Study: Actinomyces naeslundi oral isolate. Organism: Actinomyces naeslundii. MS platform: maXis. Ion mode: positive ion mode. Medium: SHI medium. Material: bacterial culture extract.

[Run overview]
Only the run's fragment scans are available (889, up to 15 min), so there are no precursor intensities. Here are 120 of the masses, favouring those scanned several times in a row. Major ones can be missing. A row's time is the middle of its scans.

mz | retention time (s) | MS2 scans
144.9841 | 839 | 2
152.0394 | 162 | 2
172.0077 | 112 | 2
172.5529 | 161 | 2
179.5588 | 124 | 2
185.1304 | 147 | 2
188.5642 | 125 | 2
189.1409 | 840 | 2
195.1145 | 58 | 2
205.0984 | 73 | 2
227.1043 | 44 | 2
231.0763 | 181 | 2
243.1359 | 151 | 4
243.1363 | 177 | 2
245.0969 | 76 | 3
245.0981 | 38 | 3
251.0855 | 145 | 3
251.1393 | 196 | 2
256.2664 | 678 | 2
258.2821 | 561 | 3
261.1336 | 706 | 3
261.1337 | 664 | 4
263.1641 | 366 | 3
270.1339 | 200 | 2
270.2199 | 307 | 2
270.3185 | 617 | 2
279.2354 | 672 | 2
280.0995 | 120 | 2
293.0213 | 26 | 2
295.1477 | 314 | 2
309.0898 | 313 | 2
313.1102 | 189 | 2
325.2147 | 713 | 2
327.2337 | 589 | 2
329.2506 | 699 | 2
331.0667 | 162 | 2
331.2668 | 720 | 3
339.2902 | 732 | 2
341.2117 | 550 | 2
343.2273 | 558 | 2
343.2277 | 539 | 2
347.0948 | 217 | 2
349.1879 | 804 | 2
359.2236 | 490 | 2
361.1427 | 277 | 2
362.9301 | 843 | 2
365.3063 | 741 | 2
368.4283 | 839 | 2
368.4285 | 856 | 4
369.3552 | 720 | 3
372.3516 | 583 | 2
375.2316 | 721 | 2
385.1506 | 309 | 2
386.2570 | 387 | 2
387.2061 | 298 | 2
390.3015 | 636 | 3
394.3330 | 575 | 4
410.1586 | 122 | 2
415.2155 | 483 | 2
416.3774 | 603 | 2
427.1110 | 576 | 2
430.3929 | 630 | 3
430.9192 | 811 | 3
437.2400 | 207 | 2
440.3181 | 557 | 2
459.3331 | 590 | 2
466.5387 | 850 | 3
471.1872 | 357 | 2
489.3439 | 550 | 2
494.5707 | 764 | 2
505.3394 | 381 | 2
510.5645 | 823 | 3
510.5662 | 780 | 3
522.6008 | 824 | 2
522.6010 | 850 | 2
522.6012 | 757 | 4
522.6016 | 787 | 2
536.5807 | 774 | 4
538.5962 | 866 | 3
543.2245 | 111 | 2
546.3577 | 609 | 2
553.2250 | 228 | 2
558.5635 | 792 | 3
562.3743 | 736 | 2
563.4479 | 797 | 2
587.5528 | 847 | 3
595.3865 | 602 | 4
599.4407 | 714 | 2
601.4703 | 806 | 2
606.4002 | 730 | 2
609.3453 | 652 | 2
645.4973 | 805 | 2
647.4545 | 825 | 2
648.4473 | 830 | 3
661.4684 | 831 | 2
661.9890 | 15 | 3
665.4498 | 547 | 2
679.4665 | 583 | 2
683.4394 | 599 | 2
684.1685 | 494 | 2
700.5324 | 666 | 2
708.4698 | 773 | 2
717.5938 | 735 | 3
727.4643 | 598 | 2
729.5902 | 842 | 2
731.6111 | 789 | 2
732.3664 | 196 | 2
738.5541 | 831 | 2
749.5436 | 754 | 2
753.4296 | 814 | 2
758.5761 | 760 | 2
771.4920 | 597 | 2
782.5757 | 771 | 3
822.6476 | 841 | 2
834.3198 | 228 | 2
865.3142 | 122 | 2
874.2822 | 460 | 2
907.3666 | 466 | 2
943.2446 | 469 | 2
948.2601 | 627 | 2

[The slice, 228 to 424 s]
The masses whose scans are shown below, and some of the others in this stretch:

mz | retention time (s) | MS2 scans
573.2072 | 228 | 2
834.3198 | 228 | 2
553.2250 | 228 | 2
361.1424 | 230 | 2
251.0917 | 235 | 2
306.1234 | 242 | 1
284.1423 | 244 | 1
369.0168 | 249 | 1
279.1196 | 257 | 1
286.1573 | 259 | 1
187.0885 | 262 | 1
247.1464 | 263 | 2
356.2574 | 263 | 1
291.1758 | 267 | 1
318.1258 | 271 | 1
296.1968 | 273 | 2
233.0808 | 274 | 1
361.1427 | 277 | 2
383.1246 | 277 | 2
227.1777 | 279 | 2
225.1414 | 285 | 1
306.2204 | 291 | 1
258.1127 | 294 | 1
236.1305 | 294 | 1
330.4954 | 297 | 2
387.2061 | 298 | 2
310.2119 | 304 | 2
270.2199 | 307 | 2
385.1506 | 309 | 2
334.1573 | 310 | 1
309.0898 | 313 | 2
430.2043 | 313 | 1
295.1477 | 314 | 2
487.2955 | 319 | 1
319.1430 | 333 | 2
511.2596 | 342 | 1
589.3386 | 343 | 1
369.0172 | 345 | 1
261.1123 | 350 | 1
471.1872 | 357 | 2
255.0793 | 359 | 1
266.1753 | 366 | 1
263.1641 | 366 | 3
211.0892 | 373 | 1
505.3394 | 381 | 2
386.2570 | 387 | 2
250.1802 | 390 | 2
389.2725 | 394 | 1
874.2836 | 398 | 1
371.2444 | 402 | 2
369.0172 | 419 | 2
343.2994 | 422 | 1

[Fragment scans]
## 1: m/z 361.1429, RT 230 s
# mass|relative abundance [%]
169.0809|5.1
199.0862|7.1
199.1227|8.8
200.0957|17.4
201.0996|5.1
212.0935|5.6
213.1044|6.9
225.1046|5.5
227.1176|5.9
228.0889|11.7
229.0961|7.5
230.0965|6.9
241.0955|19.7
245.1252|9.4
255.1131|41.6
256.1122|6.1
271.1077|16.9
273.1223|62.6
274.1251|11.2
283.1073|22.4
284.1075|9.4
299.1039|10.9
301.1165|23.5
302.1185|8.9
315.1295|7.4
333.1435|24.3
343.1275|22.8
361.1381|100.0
Ion C18H21N2O6+, likely [M+H]+ of C18H20N2O6; structure open. Confidence 0.82.
Annotated peaks: 169.0809 C4H13N2O5+; 199.0862 C12H11N2O+; 199.1227 C13H15N2+; 227.1176 C14H15N2O+; 228.0889 C13H12N2O2+•; 229.0961 C13H13N2O2+; 230.0965 C17H12N+; 241.0955 C14H13N2O2+; 271.1077 C15H15N2O3+ (loss of C3H6O3); 273.1223 C15H17N2O3+ (loss of C3H4O3); 283.1073 C16H15N2O3+ (loss of C2H6O3); 301.1165 C16H17N2O4+ (loss of C2H4O2); 333.1435 C17H21N2O5+ (loss of CO); 343.1275 C18H19N2O5+ (loss of H2O); 361.1381 C18H21N2O6+ (precursor)

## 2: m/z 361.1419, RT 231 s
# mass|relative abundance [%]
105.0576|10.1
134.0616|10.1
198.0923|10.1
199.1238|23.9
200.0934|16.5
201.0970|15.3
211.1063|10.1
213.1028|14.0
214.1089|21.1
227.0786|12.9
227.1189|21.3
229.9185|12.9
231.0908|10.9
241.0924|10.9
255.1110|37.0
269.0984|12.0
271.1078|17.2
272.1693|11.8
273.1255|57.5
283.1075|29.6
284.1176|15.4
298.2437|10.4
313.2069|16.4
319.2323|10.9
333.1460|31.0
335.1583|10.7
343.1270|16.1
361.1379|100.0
Best ion formula, uncertain: C18H21N2O6+. This scan alone may not settle the call.

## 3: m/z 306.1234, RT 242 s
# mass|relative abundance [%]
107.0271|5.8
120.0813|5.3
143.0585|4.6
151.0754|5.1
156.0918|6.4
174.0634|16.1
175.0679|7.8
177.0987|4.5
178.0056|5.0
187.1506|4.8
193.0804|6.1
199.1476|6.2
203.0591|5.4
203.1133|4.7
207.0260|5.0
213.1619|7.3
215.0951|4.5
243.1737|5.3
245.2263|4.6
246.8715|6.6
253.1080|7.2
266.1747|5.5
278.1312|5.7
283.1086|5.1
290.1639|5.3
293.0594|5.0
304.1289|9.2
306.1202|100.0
Ion formula C16H17N3NaO2+; adduct and structure open. Another ion of the same compound would help confirm this.

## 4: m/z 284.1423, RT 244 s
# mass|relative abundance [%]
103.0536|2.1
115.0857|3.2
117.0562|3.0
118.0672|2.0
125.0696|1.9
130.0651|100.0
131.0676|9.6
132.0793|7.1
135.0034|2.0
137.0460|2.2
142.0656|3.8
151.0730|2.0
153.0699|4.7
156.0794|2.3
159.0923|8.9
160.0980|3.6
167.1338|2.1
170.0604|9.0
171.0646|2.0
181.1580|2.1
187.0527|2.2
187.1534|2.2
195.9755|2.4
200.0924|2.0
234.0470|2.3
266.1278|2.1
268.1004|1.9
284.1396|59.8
cyclo(L-Trp-L-Pro), O=C1NC(Cc2c[nH]c3ccccc23)C(=O)N2CCCC12 or a close isomer (C16H17N3O2, [M+H]+). Confidence 0.93. Likely class: Carboxylic acids and derivatives.
Annotated peaks: 130.0651 C9H8N+; 132.0793 C9H10N+; 153.0699 C12H9+; 284.1396 C16H18N3O2+ (precursor)

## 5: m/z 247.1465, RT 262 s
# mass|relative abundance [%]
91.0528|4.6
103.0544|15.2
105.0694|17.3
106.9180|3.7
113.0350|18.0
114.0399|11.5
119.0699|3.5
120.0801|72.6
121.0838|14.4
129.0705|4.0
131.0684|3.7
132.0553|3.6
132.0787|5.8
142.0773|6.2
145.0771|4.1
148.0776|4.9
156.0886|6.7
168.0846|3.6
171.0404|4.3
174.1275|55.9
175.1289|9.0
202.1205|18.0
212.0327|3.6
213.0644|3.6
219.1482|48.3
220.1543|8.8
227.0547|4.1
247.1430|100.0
Best ion formula, uncertain: C14H19N2O2+. Confidence 0.59.
Annotated peaks: 103.0544 C8H7+; 105.0694 C8H9+; 113.0350 C4H5N2O2+; 120.0801 C8H10N+; 174.1275 C12H16N+ (loss of C2H3NO2); 219.1482 C13H19N2O+ (loss of CO); 247.1430 C14H19N2O2+ (precursor)

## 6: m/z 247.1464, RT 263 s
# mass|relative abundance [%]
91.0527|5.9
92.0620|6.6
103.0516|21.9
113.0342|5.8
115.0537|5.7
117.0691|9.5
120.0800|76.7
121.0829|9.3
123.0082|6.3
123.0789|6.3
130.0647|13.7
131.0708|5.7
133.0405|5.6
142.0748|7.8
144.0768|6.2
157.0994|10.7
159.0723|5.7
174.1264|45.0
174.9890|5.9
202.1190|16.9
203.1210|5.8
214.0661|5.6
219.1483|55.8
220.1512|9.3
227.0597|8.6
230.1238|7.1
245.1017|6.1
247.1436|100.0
Best ion formula, uncertain: C14H19N2O2+. Confidence 0.55.
Annotated peaks: 113.0342 C4H5N2O2+; 115.0537 C9H7+; 117.0691 C9H9+; 120.0800 C8H10N+; 130.0647 C9H8N+; 174.1264 C12H16N+ (loss of C2H3NO2); 219.1483 C13H19N2O+ (loss of CO); 247.1436 C14H19N2O2+ (precursor)

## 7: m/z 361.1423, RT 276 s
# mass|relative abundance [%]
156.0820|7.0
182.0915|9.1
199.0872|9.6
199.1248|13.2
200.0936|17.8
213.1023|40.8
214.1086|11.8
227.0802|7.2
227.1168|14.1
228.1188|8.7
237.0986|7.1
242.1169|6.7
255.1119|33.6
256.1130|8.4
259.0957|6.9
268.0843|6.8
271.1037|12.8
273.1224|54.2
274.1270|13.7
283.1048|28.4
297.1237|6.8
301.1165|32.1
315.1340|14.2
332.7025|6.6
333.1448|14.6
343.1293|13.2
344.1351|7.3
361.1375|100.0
Ion C18H21N2O6+, likely [M+H]+ of C18H20N2O6; structure open. This scan alone may not settle the call. Confidence 0.80.
Annotated peaks: 200.0936 C12H12N2O+•; 213.1023 C13H13N2O+; 227.0802 C13H11N2O2+; 227.1168 C14H15N2O+; 237.0986 C12H15NO4+•; 242.1169 C15H16NO2+; 255.1119 C15H15N2O2+; 259.0957 C15H15O4+; 268.0843 C15H12N2O3+•; 271.1037 C12H17NO6+•; 273.1224 C15H17N2O3+ (loss of C3H4O3); 283.1048 C13H17NO6+•; 301.1165 C16H17N2O4+ (loss of C2H4O2); 315.1340 C17H19N2O4+ (loss of CH2O2); 344.1351 C18H20N2O5+•; 361.1375 C18H21N2O6+ (precursor)

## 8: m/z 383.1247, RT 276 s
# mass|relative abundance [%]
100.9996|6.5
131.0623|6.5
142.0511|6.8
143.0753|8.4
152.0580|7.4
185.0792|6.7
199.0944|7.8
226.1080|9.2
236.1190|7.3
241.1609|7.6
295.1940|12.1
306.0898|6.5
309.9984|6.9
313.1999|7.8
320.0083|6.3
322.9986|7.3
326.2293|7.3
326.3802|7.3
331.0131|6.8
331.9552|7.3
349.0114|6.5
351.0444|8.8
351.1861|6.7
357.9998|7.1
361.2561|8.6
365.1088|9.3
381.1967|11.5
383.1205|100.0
Comes out with scan 7, and the two masses fit one molecule, C18H20N2O6, as [M+H]+ there and [M+Na]+ here. So this ion is probably C18H20N2NaO6+.

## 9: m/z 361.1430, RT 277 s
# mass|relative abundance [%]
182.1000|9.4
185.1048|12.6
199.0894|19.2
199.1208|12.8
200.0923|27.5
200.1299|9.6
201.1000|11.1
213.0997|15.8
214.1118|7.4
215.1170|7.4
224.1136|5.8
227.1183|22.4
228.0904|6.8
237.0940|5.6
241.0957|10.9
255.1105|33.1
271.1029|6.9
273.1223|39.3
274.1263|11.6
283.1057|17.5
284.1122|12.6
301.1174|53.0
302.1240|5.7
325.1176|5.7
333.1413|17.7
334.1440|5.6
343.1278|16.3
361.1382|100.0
Ion C18H21N2O6+, likely [M+H]+ of C18H20N2O6; structure open. Confidence 0.82.
Annotated peaks: 200.1299 C13H16N2+•; 213.0997 C10H15NO4+•; 215.1170 C13H15N2O+; 224.1136 C11H16N2O3+•; 241.0957 C14H13N2O2+; 255.1105 C15H15N2O2+; 271.1029 C12H17NO6+•; 273.1223 C15H17N2O3+ (loss of C3H4O3); 283.1057 C16H15N2O3+ (loss of C2H6O3); 284.1122 C13H18NO6+ (loss of C5H3N); 301.1174 C16H17N2O4+ (loss of C2H4O2); 302.1240 C16H18N2O4+•; 325.1176 C18H17N2O4+ (loss of 2 H2O); 343.1278 C18H19N2O5+ (loss of H2O); 361.1382 C18H21N2O6+ (precursor)

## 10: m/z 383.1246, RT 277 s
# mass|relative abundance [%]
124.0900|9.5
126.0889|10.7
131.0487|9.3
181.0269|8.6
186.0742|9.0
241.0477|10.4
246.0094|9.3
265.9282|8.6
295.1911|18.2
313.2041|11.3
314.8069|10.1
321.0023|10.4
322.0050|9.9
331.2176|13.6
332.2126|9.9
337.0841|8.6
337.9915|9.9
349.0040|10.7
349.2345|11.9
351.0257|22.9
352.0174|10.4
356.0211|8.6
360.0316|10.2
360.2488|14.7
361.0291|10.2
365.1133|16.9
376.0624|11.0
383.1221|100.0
Appears at about the same time as scan 7, and the two masses fit one molecule, C18H20N2O6, as [M+H]+ there and [M+Na]+ here. That would make the ion C18H20N2NaO6+.

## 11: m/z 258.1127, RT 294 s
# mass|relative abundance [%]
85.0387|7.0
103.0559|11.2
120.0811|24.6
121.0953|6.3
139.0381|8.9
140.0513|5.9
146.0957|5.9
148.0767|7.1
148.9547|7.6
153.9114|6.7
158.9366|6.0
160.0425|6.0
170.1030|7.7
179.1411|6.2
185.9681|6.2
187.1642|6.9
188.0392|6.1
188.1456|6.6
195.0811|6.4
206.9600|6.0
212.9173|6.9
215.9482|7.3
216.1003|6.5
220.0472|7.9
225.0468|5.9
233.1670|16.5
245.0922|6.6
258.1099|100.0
Ion formula C13H17NNaO3+; adduct and structure open. Another ion of the same compound would help confirm this.

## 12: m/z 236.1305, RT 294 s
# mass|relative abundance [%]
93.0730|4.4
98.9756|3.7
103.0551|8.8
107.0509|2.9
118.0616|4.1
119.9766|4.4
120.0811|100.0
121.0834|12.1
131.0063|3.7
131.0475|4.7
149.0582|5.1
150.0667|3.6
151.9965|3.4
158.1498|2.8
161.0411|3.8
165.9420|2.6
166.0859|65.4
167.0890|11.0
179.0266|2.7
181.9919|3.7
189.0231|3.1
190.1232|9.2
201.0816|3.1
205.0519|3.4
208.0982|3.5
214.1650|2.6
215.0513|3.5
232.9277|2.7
Ion C13H18NO3+, likely [M+H]+ of C13H17NO3; structure open. Confidence 0.84.
Chance of each structure for C13H17NO3 [M+H]+: 2-(2-methylpropanoylamino)-3-phenylpropanoic acid, CC(C)C(=O)NC(Cc1ccccc1)C(=O)O 0.11; Phe-C4:0, CCCC(=O)NC(Cc1ccccc1)C(=O)O 0.06; none of these 0.83
Annotated peaks: 120.0811 C8H10N+; 149.0582 C9H9O2+ (loss of C4H9NO); 166.0859 C9H12NO2+ (loss of C4H6O)

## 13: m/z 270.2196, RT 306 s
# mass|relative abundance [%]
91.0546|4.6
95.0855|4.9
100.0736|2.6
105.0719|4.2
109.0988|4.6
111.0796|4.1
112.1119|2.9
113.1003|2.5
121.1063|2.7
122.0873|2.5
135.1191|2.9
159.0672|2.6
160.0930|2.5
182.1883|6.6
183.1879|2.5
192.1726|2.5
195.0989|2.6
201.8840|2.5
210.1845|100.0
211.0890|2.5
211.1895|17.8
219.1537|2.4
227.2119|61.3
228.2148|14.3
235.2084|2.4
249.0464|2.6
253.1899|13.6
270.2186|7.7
Ion C14H28N3O2+, likely [M+H]+ of C14H27N3O2; structure open. Confidence 0.85.
Annotated peaks: 91.0546 C7H7+; 95.0855 C7H11+; 111.0796 C7H11O+; 210.1845 C13H24NO+ (loss of CH4N2O); 227.2119 C13H27N2O+ (loss of HNCO); 253.1899 C14H25N2O2+ (loss of NH3); 270.2186 C14H28N3O2+ (precursor)

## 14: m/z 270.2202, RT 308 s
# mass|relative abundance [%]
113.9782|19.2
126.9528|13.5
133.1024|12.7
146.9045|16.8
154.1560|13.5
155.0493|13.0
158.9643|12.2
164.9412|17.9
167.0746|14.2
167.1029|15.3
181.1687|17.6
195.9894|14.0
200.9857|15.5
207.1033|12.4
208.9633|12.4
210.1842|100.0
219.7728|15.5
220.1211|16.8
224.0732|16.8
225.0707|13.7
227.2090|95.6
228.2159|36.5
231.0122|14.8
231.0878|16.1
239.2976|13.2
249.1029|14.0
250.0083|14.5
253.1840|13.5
Ion formula C14H28N3O2+; adduct and structure open. This scan alone may not settle the call. Much of the strong signal is not assigned to this ion.

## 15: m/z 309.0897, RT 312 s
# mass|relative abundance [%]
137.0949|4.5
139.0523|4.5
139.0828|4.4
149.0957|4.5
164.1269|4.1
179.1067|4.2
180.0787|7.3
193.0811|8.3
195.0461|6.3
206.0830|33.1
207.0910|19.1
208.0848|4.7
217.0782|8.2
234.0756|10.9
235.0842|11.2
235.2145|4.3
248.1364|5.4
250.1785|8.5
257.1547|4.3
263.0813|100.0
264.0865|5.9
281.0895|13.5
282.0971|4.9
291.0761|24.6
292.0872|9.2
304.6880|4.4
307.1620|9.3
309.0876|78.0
[M+H]+ of C17H12N2O4, probably Flazin, O=C(O)c1cc2c([nH]c3ccccc32)c(-c2ccc(CO)o2)n1. Confidence 0.76. Likely class: Harmala alkaloids.
Chance of each structure for C17H12N2O4 [M+H]+: Flazin, O=C(O)c1cc2c([nH]c3ccccc32)c(-c2ccc(CO)o2)n1 0.76; none of these 0.24
Annotated peaks: 206.0830 C14H10N2+•; 207.0910 C14H11N2+; 263.0813 C16H11N2O2+ (loss of CH2O2); 281.0895 C16H13N2O3+ (loss of CO); 291.0761 C17H11N2O3+ (loss of H2O); 309.0876 C17H13N2O4+ (precursor)

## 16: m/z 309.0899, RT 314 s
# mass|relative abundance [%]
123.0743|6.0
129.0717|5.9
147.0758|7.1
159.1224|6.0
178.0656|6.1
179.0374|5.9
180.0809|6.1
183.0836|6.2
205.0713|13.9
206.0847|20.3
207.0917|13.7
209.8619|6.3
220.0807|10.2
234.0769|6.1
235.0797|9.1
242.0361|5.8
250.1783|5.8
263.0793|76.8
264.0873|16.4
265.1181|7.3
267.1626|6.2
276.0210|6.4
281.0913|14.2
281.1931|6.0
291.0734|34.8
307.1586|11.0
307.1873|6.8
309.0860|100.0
[M+H]+ of C17H12N2O4, probably Flazin, O=C(O)c1cc2c([nH]c3ccccc32)c(-c2ccc(CO)o2)n1. Confidence 0.77. Likely class: Harmala alkaloids. This scan alone may not settle the call.
Chance of each structure for C17H12N2O4 [M+H]+: Flazin, O=C(O)c1cc2c([nH]c3ccccc32)c(-c2ccc(CO)o2)n1 0.77; none of these 0.23
Annotated peaks: 180.0809 C13H10N+; 207.0917 C14H11N2+; 263.0793 C16H11N2O2+ (loss of CH2O2); 264.0873 C16H12N2O2+•; 281.0913 C16H13N2O3+ (loss of CO); 309.0860 C17H13N2O4+ (precursor)

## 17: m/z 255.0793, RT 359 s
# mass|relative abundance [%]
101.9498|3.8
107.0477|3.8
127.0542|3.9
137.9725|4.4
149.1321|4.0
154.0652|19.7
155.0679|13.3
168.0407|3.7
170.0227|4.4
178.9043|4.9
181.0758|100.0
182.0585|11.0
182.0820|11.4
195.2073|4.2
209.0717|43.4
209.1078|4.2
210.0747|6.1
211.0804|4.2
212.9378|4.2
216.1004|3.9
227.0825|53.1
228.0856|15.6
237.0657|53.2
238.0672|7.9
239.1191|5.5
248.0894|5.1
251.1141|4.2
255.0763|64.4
Ion C14H11N2O3+, likely [M+H]+ of C14H10N2O3; structure open. This scan alone may not settle the call. Confidence 0.77.
Chance of each structure for C14H10N2O3 [M+H]+: 9H-Pyrido(3,4-b)indole-3-carboxylic acid, 1-acetyl-, CC(=O)c1nc(C(=O)O)cc2c1[nH]c1ccccc12 0.06; O=C(O)c1cc2c([nH]c3ccccc32)c(C=CO)n1 (in silico) 0.06; none of these 0.88
Annotated peaks: 154.0652 C11H8N+; 181.0758 C12H9N2+ (loss of C2H2O3); 182.0585 C12H8NO+ (loss of C2H3NO2); 237.0657 C14H9N2O2+ (loss of H2O); 255.0763 C14H11N2O3+ (precursor)

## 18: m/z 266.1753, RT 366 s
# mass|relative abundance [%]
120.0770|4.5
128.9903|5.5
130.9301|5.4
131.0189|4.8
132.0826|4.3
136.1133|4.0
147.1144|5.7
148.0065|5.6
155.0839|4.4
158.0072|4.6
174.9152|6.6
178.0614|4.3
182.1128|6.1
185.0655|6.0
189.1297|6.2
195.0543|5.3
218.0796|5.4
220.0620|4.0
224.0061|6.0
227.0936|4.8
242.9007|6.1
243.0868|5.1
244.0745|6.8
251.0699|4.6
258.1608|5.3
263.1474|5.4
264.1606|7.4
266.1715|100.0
Ion formula C13H25NNaO3+; adduct and structure open. Another ion of the same compound would help confirm this.

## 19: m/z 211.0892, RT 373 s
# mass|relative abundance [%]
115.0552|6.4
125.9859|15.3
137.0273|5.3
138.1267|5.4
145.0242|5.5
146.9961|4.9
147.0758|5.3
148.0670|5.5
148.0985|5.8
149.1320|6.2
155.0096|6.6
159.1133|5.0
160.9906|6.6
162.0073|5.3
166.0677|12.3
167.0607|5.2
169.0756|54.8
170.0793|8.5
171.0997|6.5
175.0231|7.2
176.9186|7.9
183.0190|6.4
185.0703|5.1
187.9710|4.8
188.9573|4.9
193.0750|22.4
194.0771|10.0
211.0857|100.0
Ion formula C13H11N2O+; adduct and structure open. This scan alone may not settle the call.

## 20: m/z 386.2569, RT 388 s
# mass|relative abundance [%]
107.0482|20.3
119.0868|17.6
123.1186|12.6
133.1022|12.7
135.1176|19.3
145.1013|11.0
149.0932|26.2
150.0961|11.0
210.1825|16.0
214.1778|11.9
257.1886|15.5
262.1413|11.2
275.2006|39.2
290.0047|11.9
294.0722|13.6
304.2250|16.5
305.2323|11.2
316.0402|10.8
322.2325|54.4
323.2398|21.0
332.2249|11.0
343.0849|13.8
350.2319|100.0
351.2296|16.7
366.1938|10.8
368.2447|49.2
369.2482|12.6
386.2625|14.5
Best ion formula, uncertain: C20H36NO6+.

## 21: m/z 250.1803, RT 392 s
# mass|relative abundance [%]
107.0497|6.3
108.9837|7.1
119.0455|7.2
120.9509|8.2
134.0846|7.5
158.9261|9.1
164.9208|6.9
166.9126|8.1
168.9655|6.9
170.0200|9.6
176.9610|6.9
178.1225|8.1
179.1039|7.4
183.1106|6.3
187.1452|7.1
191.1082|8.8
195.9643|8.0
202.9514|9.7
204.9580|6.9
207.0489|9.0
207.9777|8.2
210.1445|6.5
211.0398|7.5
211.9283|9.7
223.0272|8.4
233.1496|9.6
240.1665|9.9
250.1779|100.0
Best ion formula, uncertain: C15H24NO2+.

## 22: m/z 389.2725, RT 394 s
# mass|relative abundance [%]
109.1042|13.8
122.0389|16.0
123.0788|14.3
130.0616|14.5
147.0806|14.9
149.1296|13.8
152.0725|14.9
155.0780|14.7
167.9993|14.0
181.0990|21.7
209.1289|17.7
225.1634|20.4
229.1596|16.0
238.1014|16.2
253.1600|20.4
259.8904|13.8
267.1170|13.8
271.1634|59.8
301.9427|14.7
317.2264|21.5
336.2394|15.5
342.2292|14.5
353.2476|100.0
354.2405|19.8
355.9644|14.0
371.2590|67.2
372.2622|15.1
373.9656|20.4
Best ion formula, uncertain: C24H37O4+. Much of the strong signal is not assigned to this ion.

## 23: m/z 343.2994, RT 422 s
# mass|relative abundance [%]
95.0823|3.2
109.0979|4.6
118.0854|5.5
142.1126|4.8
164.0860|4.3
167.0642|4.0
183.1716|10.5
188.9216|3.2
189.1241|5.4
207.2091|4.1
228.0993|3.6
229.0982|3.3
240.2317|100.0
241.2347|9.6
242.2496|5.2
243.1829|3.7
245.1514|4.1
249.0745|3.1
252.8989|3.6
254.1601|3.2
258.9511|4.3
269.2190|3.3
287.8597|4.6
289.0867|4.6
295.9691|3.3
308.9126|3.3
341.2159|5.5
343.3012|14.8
Best ion formula, uncertain: C19H39N2O3+. This scan alone may not settle the call. Confidence 0.83.
Annotated peaks: 118.0854 C5H12NO2+; 207.2091 C15H27+; 240.2317 C15H30NO+

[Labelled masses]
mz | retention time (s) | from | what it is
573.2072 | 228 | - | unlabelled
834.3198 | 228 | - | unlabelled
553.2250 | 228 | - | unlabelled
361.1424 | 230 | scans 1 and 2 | probably C18H20N2O6 [M+H]+
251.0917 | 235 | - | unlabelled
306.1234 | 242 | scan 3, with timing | probably [M+Na]+ of the molecule that gives 284.1423 (cyclo(L-Trp-L-Pro) or an isomer)
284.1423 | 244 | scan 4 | cyclo(L-Trp-L-Pro) or an isomer, C16H17N3O2 [M+H]+
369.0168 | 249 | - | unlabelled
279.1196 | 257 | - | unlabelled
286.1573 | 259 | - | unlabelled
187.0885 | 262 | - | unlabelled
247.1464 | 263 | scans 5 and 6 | tentatively C14H19N2O2+
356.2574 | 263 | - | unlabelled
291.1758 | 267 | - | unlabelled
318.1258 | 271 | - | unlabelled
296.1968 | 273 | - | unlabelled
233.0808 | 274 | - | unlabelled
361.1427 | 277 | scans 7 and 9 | probably C18H20N2O6 [M+H]+
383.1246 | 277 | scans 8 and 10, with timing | probably [M+Na]+ of the molecule that gives 361.1427 (C18H20N2O6)
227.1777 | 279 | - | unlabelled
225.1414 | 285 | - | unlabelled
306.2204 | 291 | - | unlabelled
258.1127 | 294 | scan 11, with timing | probably [M+Na]+ of the molecule that gives 236.1305 (C13H17NO3)
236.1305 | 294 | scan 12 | probably C13H17NO3 [M+H]+
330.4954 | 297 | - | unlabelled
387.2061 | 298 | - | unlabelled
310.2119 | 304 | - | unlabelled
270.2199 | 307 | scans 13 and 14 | probably C14H27N3O2 [M+H]+
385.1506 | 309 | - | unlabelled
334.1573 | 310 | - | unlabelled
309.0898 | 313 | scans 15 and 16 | likely Flazin, C17H12N2O4 [M+H]+
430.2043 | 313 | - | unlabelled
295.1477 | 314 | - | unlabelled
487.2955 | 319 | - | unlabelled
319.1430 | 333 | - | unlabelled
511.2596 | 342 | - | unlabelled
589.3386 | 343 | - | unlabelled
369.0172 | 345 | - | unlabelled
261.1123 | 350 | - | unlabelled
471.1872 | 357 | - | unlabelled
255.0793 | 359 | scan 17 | probably C14H10N2O3 [M+H]+
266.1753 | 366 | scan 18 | probably C13H25NNaO3+
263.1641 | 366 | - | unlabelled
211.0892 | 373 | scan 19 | probably C13H11N2O+
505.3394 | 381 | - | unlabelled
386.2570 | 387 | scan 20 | tentatively C20H36NO6+
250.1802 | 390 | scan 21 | tentatively C15H24NO2+
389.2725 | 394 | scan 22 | tentatively C24H37O4+ (the spectrum may be mixed)
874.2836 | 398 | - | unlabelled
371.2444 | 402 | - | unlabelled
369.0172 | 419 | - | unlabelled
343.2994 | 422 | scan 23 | tentatively C19H39N2O3+

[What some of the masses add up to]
- At 244 s, 2 masses probably come from one molecule, cyclo(L-Trp-L-Pro) or an isomer (C16H17N3O2): 284.1423 [M+H]+ and 306.1234 [M+Na]+.
- At 277 s, 2 masses probably come from one molecule, C18H20N2O6: 361.1427 [M+H]+ and 383.1246 [M+Na]+.
- At 294 s, 2 masses probably come from one molecule, C13H17NO3: 236.1305 [M+H]+ and 258.1127 [M+Na]+.